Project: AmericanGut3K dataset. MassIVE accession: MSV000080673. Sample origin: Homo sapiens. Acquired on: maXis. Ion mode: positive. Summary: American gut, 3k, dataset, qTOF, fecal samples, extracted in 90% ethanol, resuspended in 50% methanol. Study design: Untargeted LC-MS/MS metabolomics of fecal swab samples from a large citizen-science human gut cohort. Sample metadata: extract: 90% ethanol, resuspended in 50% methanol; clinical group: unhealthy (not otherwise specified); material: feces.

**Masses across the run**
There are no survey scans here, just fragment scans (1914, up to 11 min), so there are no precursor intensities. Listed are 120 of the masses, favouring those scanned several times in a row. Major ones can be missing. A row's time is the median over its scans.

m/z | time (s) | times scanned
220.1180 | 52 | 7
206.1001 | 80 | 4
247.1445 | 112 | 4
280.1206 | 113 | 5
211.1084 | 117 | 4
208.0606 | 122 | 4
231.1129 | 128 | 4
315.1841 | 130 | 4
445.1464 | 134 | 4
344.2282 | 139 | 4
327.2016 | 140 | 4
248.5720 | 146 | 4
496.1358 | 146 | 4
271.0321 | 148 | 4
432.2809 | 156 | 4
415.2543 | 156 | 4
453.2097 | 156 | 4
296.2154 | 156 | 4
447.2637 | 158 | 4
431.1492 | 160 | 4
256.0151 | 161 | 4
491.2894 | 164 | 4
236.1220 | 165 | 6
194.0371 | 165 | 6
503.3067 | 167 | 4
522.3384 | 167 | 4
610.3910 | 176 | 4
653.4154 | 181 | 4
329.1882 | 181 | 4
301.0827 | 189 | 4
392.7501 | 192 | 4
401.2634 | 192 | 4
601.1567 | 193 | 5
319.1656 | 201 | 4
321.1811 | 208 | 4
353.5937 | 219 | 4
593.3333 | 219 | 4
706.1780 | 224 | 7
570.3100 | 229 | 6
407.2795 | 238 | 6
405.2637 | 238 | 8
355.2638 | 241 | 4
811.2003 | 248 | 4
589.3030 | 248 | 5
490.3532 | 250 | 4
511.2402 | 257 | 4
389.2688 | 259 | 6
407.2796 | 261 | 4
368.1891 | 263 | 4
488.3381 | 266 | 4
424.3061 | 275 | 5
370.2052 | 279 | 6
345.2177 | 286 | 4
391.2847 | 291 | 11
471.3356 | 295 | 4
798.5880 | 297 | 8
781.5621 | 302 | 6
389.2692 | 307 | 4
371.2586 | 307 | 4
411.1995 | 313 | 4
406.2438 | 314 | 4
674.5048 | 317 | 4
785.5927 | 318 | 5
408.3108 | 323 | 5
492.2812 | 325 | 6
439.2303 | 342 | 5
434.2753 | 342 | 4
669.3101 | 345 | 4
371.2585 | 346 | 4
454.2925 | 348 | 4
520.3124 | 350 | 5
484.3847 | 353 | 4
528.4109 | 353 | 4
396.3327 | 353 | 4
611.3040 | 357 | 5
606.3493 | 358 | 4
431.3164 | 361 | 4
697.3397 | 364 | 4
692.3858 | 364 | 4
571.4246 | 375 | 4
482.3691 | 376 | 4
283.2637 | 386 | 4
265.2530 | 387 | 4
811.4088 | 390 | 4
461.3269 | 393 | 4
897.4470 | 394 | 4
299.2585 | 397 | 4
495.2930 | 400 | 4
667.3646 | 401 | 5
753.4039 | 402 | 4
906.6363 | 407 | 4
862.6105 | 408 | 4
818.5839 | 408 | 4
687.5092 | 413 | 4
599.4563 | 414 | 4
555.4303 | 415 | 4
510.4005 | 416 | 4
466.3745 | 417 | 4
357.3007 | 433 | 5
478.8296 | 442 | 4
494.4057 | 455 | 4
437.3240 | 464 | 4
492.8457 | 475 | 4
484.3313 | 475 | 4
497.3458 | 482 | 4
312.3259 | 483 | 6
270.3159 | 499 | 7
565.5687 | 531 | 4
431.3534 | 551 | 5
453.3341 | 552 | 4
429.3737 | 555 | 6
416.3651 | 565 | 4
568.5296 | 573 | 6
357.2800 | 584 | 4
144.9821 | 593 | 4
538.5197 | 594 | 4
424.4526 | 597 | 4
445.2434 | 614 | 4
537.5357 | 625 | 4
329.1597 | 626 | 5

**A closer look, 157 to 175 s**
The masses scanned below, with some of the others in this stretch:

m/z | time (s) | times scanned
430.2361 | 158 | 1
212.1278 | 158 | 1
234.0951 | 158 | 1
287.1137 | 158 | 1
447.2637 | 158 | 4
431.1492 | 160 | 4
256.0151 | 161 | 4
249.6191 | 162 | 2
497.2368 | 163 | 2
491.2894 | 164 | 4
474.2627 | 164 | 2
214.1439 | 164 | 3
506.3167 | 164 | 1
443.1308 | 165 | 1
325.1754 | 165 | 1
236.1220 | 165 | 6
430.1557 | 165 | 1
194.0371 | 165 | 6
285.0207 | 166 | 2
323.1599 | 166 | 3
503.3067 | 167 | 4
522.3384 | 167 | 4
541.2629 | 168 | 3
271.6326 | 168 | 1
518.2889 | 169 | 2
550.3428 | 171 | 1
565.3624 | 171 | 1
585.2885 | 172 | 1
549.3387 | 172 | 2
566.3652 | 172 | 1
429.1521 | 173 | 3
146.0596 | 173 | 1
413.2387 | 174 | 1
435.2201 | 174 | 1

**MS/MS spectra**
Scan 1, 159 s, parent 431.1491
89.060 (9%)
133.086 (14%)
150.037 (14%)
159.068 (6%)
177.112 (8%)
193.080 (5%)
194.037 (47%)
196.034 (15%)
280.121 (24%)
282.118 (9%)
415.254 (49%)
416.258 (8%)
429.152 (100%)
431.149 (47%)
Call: Fragments with one fitting formula: 133.086 C6H13O3+, 89.060 C4H9O2+. Formula: undetermined. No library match.

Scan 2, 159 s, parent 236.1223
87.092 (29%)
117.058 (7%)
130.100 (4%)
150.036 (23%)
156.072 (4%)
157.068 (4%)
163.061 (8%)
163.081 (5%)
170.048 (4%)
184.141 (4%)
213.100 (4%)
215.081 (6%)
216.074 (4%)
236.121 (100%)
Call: Formula: undetermined. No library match.

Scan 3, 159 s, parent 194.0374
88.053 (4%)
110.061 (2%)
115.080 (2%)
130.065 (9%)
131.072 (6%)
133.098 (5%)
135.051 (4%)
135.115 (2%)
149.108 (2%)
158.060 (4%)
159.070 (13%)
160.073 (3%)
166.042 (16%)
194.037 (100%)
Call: Losses from the precursor: CO to 166.042, HCl to 158.060. Fragments with one fitting formula: 130.065 C9H8N+. Formula: undetermined. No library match.

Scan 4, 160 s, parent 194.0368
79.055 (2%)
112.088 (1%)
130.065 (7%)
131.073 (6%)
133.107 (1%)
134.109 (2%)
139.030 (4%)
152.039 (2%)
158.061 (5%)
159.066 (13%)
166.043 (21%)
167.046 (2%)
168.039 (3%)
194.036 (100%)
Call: Losses from the precursor: CO to 166.043, HCl to 158.061. Fragments with one fitting formula: 130.065 C9H8N+, 79.055 C6H7+. Formula: undetermined. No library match.

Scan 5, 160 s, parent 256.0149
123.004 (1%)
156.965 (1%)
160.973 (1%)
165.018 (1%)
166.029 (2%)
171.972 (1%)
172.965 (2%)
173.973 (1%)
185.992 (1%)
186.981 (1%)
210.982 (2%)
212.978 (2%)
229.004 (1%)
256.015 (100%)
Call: Likely lamotrigine, Nc1nnc(-c2cccc(Cl)c2Cl)c(N)n1 (C9H7Cl2N5, [M+H]+).

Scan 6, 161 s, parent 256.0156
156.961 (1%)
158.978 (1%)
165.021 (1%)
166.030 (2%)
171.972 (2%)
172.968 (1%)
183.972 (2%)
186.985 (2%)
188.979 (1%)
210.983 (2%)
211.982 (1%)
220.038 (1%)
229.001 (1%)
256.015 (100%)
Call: The ion is C9H8Cl2N5+. This scan alone may not settle the call.

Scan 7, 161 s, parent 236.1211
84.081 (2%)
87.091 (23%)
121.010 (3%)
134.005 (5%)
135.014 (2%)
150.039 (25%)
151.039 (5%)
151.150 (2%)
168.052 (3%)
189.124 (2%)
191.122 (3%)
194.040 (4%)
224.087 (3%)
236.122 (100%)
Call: Fragments with one fitting formula: 84.081 C5H10N+. Formula: undetermined. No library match.

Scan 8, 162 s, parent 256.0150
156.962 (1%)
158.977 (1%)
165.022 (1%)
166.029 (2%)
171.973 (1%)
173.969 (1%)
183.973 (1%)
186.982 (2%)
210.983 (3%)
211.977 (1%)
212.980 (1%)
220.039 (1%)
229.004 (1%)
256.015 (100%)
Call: C9H7Cl2N5, seen as [M+H]+; assigned to lamotrigine, Nc1nnc(-c2cccc(Cl)c2Cl)c(N)n1.

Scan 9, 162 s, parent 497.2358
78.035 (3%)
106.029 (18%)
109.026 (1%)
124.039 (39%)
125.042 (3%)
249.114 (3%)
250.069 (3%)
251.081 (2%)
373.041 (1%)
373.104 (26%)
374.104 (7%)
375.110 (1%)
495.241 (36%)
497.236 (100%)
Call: Fragments with one fitting formula: 124.039 C6H6NO2+, 78.035 C5H4N+. Formula: undetermined. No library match.

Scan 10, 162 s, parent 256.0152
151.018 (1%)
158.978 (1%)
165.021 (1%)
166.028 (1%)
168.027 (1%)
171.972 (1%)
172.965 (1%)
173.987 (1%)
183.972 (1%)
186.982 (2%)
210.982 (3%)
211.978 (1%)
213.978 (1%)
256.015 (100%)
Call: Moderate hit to lamotrigine, Nc1nnc(-c2cccc(Cl)c2Cl)c(N)n1; C9H7Cl2N5 as [M+H]+. The formula is firmer than the structure.
Peaks:
256.015: C9H8Cl2N5+ (precursor)
211.978: C8H4Cl2N3+ (CH4N2 lost)
186.982: C7H5Cl2N2+ (C2H3N3 lost)
173.987: C7H6Cl2N+ (C2H2N4 lost)
171.972: C7H4Cl2N+ (C2H4N4 lost)
166.028: C8H7ClN2+•
165.021: C8H6ClN2+ (CH2ClN3 lost)

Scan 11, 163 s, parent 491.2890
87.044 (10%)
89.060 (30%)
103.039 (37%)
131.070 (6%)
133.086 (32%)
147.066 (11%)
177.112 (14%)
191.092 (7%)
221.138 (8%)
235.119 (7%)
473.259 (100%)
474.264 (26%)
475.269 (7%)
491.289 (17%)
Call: Best ion formula, uncertain: C28H44O5P+. This spectrum alone may not be enough to confirm it.

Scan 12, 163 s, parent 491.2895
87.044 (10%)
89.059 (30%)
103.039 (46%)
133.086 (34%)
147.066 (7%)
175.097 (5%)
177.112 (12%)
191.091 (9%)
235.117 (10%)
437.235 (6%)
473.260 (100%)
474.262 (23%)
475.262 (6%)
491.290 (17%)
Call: Best ion formula, uncertain: C28H44O5P+. This spectrum alone may not be enough to confirm it.

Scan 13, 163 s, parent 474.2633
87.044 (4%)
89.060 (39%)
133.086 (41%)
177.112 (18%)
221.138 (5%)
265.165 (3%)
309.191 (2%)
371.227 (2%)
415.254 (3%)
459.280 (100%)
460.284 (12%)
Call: Fragments with one fitting formula: 133.086 C6H13O3+, 89.060 C4H9O2+. Formula: undetermined. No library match.

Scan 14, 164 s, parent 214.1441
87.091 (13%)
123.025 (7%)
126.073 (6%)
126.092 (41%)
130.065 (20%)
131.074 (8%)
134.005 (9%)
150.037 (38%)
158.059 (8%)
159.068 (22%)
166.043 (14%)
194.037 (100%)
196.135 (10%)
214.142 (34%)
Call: C11H20NO3+; most likely C11H19NO3 as [M+H]+. No structure assigned. Much of the strong signal is not assigned to this ion.

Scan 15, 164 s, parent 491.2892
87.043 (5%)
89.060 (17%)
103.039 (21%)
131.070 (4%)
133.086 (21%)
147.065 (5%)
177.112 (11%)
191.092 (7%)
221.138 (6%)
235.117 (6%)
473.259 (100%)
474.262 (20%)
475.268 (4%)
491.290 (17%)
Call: Best ion formula, uncertain: C28H44O5P+. This spectrum alone may not be enough to confirm it.

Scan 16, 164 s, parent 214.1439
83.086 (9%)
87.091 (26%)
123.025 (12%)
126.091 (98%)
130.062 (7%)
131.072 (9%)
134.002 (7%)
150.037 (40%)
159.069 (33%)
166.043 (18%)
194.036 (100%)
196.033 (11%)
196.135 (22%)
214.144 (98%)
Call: C11H20NO3+; most likely C11H19NO3 as [M+H]+. No structure assigned. Much of the strong signal is not assigned to this ion.

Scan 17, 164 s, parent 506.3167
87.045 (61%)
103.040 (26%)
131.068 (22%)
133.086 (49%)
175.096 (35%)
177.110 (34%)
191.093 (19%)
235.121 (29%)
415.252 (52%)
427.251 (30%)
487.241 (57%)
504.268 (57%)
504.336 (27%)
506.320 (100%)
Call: Losses from the precursor: C3H9NO2 to 415.252. Fragments with one fitting formula: 87.045 C4H7O2+. Formula: undetermined. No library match.

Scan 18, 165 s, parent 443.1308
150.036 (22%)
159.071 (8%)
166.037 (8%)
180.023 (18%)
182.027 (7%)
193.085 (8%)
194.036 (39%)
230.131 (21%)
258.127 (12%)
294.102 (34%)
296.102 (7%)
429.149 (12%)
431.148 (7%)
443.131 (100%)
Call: Formula: undetermined. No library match.

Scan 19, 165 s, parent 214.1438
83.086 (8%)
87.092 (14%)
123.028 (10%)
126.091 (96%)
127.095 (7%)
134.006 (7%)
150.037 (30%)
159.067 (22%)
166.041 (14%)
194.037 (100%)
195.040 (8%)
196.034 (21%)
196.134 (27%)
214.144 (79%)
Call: C11H20NO3+; most likely C11H19NO3 as [M+H]+. No structure assigned. Much of the strong signal is not assigned to this ion.

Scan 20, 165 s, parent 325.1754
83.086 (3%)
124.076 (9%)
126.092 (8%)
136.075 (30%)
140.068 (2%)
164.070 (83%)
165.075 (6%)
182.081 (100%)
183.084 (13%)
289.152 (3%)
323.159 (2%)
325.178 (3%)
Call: Best ion formula, uncertain: C16H25N2O5+. This scan alone may not settle the call. Estimated probability 0.79.
Peaks:
325.178: C16H25N2O5+ (precursor)
182.081: C9H12NO3+
164.070: C9H10NO2+
136.075: C8H10NO+
126.092: C7H12NO+
124.076: C7H10NO+

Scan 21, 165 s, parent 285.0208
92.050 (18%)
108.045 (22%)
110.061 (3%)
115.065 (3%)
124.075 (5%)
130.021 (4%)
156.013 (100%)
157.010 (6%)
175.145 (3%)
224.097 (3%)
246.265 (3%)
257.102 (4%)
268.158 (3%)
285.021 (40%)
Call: The ion is C10H10ClN4O2S+. This scan alone may not settle the call.

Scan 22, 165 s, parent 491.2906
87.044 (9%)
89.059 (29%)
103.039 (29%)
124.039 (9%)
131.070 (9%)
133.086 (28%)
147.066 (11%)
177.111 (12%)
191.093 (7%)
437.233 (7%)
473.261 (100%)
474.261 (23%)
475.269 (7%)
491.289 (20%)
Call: Best ion formula, uncertain: C28H44O5P+. This spectrum alone may not be enough to confirm it.

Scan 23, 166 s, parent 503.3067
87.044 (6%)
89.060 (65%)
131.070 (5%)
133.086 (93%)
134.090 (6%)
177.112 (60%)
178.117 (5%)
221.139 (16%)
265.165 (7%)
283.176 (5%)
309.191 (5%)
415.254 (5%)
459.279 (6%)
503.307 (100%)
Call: Level 2: undecaethylene glycol | C22H46O12 | [M+H]+ | O(CCOCCOCCO)CCOCCOCCOCCOCCOCCOCCOCCO. Compound class: Organooxygen compounds.
Peaks:
503.307: C22H47O12+ (precursor)
283.176: C12H27O7+
265.165: C12H25O6+
221.139: C10H21O5+
177.112: C8H17O4+
133.086: C6H13O3+
131.070: C6H11O3+
89.060: C4H9O2+
87.044: C4H7O2+

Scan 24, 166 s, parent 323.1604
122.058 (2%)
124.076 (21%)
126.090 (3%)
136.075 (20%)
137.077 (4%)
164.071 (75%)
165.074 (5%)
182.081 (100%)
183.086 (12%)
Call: Best ion formula, uncertain: C16H23N2O5+. Estimated probability 0.51.
Peaks:
182.081: C9H12NO3+
164.071: C9H10NO2+
136.075: C8H10NO+
124.076: C7H10NO+

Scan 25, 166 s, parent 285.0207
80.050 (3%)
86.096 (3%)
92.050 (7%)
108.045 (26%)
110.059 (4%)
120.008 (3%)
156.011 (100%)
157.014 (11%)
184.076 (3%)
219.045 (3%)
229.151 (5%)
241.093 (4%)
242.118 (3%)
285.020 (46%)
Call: Likely Sulfachloropyridazine, Nc1ccc(S(=O)(=O)Nc2ccc(Cl)nn2)cc1 (C10H9ClN4O2S, [M+H]+). Estimated probability 0.86. Class: Benzene and substituted derivatives.
Peaks:
285.020: C10H10ClN4O2S+ (precursor)
156.011: C6H6NO2S+
108.045: C6H6NO+
92.050: C6H6N+
Ranked candidates for C10H9ClN4O2S [M+H]+:
Sulfachloropyridazine, Nc1ccc(S(=O)(=O)Nc2ccc(Cl)nn2)cc1 (86%)
Sulfaclozine, Nc1ccc(S(=O)(=O)Nc2cncc(Cl)n2)cc1 (4%)
something else (10%)

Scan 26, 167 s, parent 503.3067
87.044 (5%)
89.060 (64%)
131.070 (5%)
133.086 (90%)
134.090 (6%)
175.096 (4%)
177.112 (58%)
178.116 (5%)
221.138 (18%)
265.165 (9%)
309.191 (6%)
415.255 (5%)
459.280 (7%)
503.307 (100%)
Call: Level 2: undecaethylene glycol | C22H46O12 | [M+H]+ | OCCOCCOCCOCCOCCOCCOCCOCCOCCOCCOCCO.
Peaks:
503.307: C22H47O12+ (precursor)
459.280: C20H43O11+ (C2H4O lost)
265.165: C12H25O6+
221.138: C10H21O5+
177.112: C8H17O4+
175.096: C8H15O4+
133.086: C6H13O3+
131.070: C6H11O3+
89.060: C4H9O2+
87.044: C4H7O2+

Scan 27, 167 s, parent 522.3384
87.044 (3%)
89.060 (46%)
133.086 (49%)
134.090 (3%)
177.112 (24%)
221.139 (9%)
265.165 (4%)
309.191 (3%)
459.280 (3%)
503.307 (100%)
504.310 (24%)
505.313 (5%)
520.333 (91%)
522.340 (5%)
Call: Fragments with one fitting formula: 133.086 C6H13O3+, 89.060 C4H9O2+. Formula: undetermined. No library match.

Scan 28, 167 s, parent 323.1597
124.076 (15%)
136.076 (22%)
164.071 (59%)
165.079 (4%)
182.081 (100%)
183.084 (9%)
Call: Best ion formula, uncertain: C16H23N2O5+. Estimated probability 0.51.
Peaks:
182.081: C9H12NO3+
164.071: C9H10NO2+
136.076: C8H10NO+
124.076: C7H10NO+

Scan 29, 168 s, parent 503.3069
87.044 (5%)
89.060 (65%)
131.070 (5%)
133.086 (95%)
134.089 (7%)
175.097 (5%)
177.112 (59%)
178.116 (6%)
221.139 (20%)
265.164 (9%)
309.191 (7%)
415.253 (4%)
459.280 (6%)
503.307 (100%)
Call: [M+H]+ of undecaethylene glycol (C22H46O12); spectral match. OCCOCCOCCOCCOCCOCCOCCOCCOCCOCCOCCO.
Peaks:
503.307: C22H47O12+ (precursor)
265.164: C12H25O6+
221.139: C10H21O5+
177.112: C8H17O4+
175.097: C8H15O4+
133.086: C6H13O3+
131.070: C6H11O3+
89.060: C4H9O2+
87.044: C4H7O2+

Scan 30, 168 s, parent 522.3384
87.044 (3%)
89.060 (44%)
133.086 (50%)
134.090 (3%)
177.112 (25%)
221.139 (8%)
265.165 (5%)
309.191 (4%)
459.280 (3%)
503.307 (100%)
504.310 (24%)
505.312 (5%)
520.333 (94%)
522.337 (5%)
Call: Fragments with one fitting formula: 133.086 C6H13O3+, 89.060 C4H9O2+. Formula: undetermined. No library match.

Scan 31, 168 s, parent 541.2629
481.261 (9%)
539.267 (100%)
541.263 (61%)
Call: Appears at about the same time as scan 23, and the two masses fit one molecule, C22H46O12, as [M+H]+ there and [M+K]+ here. The ion is then C22H46KO12+.

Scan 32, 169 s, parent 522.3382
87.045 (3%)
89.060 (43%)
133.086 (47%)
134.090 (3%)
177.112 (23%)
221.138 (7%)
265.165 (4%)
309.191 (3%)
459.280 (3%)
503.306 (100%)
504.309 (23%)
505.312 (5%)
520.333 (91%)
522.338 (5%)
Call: Fragments with one fitting formula: 133.086 C6H13O3+, 89.060 C4H9O2+. Formula: undetermined. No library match.

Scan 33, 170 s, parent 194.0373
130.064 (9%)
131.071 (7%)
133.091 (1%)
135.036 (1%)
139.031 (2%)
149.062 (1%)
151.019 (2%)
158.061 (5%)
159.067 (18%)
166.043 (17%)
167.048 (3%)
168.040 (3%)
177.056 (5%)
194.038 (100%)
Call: The ion is C10H9ClNO+. This scan alone may not settle the call.

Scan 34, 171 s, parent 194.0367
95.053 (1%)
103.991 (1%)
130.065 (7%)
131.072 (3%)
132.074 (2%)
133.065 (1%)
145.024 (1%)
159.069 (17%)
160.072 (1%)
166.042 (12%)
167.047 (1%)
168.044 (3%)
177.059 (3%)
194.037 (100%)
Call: The ion is C10H9ClNO+. This scan alone may not settle the call.

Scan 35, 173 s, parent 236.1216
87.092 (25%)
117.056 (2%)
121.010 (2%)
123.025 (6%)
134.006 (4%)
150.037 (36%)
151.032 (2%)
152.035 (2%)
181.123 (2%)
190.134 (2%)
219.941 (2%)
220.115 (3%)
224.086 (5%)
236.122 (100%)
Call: Ranked ion formulas (unconfirmed): C12H18N3S+, score 0.42. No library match.

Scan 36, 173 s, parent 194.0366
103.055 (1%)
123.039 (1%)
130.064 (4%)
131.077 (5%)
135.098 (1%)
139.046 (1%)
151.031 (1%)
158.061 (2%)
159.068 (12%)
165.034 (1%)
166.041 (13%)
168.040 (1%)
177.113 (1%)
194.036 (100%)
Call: C10H9ClNO+; most likely C10H8ClNO as [M+H]+. No structure assigned. Estimated probability 0.73.
Peaks:
194.036: C10H9ClNO+ (precursor)
166.041: C9H9ClN+ (CO lost)
159.068: C10H9NO+•
158.061: C10H8NO+ (HCl lost)
151.031: C9H8Cl+ (HNCO lost)
130.064: C9H8N+ (CHClO lost)
103.055: C8H7+ (C2H2ClNO lost)

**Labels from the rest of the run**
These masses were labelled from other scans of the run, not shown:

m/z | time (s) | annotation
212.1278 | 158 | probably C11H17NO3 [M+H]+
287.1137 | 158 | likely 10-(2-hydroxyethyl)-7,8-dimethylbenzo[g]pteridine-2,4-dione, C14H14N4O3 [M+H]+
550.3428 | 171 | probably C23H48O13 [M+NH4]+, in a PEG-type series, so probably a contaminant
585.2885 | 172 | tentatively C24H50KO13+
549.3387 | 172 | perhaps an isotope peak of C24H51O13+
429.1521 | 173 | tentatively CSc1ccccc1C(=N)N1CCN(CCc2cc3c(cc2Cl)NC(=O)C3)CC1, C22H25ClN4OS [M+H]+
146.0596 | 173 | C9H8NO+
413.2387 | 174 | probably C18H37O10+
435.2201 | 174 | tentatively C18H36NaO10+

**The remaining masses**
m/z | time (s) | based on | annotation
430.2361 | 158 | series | likely a PEG-type polymer or detergent, one of a series with steps of C2H4O
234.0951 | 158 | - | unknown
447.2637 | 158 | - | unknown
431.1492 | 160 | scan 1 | unknown
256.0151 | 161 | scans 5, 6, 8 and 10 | likely lamotrigine, C9H7Cl2N5 [M+H]+
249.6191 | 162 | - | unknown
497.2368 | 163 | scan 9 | unknown
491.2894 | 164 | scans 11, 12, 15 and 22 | tentatively C28H44O5P+
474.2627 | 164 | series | likely a PEG-type polymer or detergent, one of a series with steps of C2H4O
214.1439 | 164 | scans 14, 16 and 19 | probably C11H19NO3 [M+H]+ (the spectrum may be mixed)
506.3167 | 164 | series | likely a PEG-type polymer or detergent, one of a series with steps of C2H4O
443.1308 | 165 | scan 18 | unknown
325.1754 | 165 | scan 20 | tentatively C16H25N2O5+
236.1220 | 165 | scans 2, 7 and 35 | unknown
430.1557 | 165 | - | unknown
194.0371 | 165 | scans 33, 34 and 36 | probably C10H8ClNO [M+H]+
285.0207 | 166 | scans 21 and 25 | likely Sulfachloropyridazine, C10H9ClN4O2S [M+H]+, often an added standard
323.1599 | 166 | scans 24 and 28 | tentatively C16H23N2O5+
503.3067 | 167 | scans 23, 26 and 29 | putatively undecaethylene glycol, C22H46O12 [M+H]+, usually a lab contaminant
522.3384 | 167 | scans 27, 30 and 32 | unknown
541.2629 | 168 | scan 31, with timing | probably [M+K]+ of the molecule that gives 503.3067 (putatively undecaethylene glycol), usually a lab contaminant
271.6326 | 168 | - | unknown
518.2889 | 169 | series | likely a PEG-type polymer or detergent, one of a series with steps of C2H4O
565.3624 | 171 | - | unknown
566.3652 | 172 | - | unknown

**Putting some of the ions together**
- At 167 s, 2 masses probably come from one molecule, putatively undecaethylene glycol (C22H46O12), usually a lab contaminant: 503.3067 [M+H]+ and 541.2629 [M+K]+.